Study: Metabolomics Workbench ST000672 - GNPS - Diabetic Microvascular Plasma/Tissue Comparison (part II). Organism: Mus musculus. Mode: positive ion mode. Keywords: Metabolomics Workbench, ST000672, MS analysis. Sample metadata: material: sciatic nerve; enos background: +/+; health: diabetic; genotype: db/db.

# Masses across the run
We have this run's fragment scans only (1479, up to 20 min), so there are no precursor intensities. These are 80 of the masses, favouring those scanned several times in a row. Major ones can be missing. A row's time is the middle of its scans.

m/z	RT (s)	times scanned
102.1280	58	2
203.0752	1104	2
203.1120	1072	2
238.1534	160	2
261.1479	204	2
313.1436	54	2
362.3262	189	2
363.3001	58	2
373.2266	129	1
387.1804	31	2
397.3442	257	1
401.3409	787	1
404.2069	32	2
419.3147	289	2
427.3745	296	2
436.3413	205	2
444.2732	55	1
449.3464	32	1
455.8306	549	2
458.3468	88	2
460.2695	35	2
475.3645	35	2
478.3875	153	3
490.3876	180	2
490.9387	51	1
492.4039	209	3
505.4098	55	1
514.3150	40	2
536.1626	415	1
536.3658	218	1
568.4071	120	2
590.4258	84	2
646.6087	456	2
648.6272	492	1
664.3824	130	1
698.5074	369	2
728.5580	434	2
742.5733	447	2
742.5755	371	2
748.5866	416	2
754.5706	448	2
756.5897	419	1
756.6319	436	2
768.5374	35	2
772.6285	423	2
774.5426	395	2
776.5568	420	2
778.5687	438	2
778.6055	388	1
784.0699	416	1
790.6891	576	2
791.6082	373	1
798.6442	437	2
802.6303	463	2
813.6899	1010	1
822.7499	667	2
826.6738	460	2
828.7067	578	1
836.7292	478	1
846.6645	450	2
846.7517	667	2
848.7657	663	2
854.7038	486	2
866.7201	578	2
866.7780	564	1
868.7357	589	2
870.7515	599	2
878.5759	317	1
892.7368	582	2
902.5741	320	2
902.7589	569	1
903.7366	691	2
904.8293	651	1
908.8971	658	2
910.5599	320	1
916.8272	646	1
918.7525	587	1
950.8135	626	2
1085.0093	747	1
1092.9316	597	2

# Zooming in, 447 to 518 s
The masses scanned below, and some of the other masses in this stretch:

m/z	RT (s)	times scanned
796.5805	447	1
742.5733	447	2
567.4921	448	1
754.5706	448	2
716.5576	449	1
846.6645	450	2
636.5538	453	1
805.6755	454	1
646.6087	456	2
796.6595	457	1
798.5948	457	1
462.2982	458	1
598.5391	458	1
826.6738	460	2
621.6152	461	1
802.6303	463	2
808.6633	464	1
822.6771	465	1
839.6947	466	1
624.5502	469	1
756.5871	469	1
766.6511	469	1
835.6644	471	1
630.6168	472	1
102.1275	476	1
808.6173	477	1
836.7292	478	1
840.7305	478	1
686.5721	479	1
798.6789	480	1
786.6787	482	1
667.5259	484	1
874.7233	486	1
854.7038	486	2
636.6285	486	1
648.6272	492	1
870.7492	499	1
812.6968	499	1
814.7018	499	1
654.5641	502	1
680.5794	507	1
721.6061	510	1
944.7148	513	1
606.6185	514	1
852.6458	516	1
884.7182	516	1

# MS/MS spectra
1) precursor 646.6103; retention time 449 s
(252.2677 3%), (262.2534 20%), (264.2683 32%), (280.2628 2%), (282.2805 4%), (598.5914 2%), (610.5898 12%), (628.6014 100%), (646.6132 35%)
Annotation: [M+H]+ of Cer 42:3;O2, C42H79NO3 (rule-based lipid annotation).
Peak formulas, by exact mass:
  646.6132: precursor
  628.6014: C42H78NO2+ (loss of H2O)
  610.5898: C42H76NO+ (loss of 2 H2O)
  282.2805: C18H36NO+
  264.2683: C18H34N+
  262.2534: C18H32N+

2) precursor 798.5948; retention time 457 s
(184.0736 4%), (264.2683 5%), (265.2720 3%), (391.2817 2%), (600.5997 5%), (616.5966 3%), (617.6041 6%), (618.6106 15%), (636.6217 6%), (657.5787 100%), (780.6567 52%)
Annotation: Level 3: PE 40:3 | C45H84NO8P | [M+H]+.
Peak formulas, by exact mass:
  657.5787: C43H77O4+
  264.2683: C18H34N+

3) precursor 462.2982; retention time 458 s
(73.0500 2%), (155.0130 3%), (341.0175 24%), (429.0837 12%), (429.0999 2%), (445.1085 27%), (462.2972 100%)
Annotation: Reads as siloxane background ion.

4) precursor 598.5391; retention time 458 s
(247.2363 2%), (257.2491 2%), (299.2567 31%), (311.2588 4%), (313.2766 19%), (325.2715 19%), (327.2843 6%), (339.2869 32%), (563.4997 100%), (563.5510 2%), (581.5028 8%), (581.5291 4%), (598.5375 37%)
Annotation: Level 3: DG 33:1 | C36H68O5 | [M+NH4]+.
Peak formulas, by exact mass:
  598.5375: precursor
  313.2766: C22H35N+•
  311.2588: C19H35O3+
  299.2567: C18H35O3+

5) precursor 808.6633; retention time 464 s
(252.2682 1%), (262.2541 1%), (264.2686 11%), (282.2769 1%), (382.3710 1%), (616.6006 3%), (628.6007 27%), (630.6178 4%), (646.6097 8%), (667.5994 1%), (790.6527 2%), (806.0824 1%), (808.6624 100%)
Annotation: HexCer 18:1;O2/24:2, C48H89NO8, [M+H]+; hexosylceramide by its class-specific fragments.
Peak formulas, by exact mass:
  808.6624: precursor
  790.6527: C48H88NO7+ (loss of H2O)
  667.5994: C45H79O3+
  646.6097: C42H80NO3+
  630.6178: C42H80NO2+
  616.6006: C41H78NO2+
  264.2686: C18H34N+
  262.2541: C18H32N+
  252.2682: C17H34N+

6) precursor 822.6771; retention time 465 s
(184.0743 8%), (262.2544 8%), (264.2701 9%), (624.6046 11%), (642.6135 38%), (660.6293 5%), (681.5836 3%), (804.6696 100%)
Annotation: C49H92NO8+; most likely C49H91NO8 as [M+H]+. No structure assigned.
Peak formulas, by exact mass:
  804.6696: C49H90NO7+ (loss of H2O)
  660.6293: C43H82NO3+
  264.2701: C18H34N+
  262.2544: C18H32N+

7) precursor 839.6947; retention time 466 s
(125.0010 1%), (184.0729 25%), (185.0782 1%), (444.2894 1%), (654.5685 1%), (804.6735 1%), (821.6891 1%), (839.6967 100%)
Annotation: [M+H]+ of SM 44:3;O2, C49H95N2O6P (rule-based lipid annotation).
Peak formulas, by exact mass:
  839.6967: precursor
  184.0729: C5H15NO4P+

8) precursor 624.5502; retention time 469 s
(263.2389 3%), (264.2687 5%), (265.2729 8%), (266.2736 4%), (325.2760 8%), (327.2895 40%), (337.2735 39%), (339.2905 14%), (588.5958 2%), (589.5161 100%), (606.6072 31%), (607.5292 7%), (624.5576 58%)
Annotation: Best ion formula, uncertain: C38H74NO5+.
Peak formulas, by exact mass:
  624.5576: precursor
  607.5292: C38H71O5+ (loss of NH3)
  589.5161: C38H69O4+ (loss of H2O + NH3)
  339.2905: C21H39O3+
  337.2735: C21H37O3+
  327.2895: C20H39O3+
  325.2760: C20H37O3+
  264.2687: C18H34N+

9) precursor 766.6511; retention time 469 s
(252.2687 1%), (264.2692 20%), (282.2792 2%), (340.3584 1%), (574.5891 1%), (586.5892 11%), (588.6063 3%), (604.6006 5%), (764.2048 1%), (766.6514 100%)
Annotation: The ion is C46H88NO7+.
Peak formulas, by exact mass:
  766.6514: precursor
  604.6006: C40H78NO2+
  588.6063: C40H78NO+
  586.5892: C40H76NO+
  574.5891: C39H76NO+
  282.2792: C18H36NO+
  264.2692: C18H34N+
  252.2687: C17H34N+

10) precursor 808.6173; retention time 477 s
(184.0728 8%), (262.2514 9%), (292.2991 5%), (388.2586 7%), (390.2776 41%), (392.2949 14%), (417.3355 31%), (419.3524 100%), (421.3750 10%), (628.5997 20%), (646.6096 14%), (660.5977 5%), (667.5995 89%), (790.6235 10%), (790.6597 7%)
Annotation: The ion is C47H87NO7P+.
Peak formulas, by exact mass:
  667.5995: C45H79O3+
  419.3524: C27H47O3+
  417.3355: C27H45O3+
  292.2991: C20H38N+
  184.0728: C5H15NO4P+

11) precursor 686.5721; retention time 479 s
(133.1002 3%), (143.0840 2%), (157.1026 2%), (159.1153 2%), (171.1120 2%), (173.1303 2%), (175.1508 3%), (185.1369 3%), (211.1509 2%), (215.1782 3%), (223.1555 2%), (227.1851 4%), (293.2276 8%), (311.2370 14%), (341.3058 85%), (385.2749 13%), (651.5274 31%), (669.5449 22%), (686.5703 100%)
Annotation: The ion is C43H76NO5+.
Peak formulas, by exact mass:
  686.5703: precursor
  669.5449: C43H73O5+ (loss of NH3)
  385.2749: C25H37O3+
  341.3058: C21H41O3+
  311.2370: C22H31O+
  293.2276: C22H29+

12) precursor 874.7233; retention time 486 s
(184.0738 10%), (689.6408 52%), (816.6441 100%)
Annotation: Probably PC 42:0, C50H100NO8P, as [M+H]+.
Peak formulas, by exact mass:
  816.6441: C46H91NO8P+ (loss of C4H10)
  689.6408: C45H85O4+
  184.0738: C5H15NO4P+

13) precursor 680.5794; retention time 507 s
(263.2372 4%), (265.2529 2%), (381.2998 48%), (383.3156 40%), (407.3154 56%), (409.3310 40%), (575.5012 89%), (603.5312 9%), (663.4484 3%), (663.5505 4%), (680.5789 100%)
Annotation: C41H78NO6+; most likely C41H74O6 as [M+NH4]+. No structure assigned. Likely class: Glycerolipids.
Peak formulas, by exact mass:
  680.5789: precursor
  603.5312: C39H71O4+ (loss of C2H7NO2)
  575.5012: C37H67O4+
  409.3310: C25H45O4+
  407.3154: C25H43O4+
  383.3156: C23H43O4+
  381.2998: C23H41O4+
  263.2372: C18H31O+

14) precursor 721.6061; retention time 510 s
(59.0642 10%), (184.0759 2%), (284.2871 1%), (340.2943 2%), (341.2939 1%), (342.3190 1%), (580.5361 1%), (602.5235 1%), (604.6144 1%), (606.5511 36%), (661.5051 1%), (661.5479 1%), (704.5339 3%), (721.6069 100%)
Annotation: The ion is C43H81N2O6+. This ion alone may not settle the call.
Peak formulas, by exact mass:
  721.6069: precursor
  606.5511: C41H70N2O+•
  184.0759: C12H10NO+

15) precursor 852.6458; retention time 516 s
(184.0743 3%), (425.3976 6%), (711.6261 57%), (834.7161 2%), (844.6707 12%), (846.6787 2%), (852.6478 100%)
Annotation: The ion is C49H91NO8P+.
Peak formulas, by exact mass:
  852.6478: precursor
  711.6261: C47H83O4+
  425.3976: C27H53O3+
  184.0743: C5H15NO4P+

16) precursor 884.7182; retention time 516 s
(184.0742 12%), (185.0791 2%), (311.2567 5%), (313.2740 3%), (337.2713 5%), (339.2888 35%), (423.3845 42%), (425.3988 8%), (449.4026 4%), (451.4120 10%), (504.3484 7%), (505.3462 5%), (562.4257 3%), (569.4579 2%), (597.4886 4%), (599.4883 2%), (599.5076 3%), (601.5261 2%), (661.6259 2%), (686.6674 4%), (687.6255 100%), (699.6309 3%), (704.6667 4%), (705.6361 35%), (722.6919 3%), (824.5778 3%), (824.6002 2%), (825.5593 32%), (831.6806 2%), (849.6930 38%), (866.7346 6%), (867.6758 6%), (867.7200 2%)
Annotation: Fragments are those of a monogalactosyldiacylglycerol. Mass fits MGDG 18:1_24:1, C51H94O10, as [M+NH4]+.
Peak formulas, by exact mass:
  705.6361: C45H85O5+
  687.6255: C45H83O4+
  686.6674: C42H88NO5+
  451.4120: C29H55O3+
  425.3988: C27H53O3+
  423.3845: C27H51O3+
  339.2888: C21H39O3+
  311.2567: C19H35O3+

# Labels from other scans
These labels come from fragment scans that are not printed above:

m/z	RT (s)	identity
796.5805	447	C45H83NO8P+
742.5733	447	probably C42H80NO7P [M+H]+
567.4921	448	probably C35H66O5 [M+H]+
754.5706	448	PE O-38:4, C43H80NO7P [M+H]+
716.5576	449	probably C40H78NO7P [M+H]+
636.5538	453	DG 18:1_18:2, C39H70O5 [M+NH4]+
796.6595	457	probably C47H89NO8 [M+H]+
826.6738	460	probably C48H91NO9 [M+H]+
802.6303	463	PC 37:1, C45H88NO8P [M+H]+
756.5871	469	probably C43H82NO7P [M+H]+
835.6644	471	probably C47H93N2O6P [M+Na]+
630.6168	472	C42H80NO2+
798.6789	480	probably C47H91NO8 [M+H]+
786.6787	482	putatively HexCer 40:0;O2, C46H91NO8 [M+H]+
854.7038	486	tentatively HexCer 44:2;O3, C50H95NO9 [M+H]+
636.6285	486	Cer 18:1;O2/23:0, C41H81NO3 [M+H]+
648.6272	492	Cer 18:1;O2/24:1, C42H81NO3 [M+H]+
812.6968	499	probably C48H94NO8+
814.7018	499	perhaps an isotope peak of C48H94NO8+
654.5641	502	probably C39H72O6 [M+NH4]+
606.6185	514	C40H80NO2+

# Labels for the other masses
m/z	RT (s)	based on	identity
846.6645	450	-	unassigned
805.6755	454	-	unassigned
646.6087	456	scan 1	Cer 42:3;O2, C42H79NO3 [M+H]+
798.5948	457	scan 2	PE 40:3, C45H84NO8P [M+H]+
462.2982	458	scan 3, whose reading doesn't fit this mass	unassigned
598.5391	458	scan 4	DG 33:1, C36H68O5 [M+NH4]+
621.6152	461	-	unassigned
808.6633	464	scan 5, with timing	HexCer 18:1;O2/24:2, C48H89NO8 [M+H]+, though it may just be [M+H-H2O]+ of the molecule that gives 826.6738 (C48H91NO9)
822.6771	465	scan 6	probably C49H91NO8 [M+H]+
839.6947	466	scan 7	SM 44:3;O2, C49H95N2O6P [M+H]+
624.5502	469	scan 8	tentatively C38H74NO5+
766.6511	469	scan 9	C46H88NO7+
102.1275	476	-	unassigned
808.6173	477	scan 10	C47H87NO7P+
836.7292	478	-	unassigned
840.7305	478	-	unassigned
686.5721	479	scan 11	C43H76NO5+
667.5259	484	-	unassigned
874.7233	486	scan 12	likely PC 42:0, C50H100NO8P [M+H]+
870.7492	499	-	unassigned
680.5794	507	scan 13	probably C41H74O6 [M+NH4]+
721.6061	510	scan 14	probably C43H81N2O6+
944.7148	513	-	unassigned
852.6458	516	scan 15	C49H91NO8P+
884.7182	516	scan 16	MGDG 18:1_24:1, C51H94O10 [M+NH4]+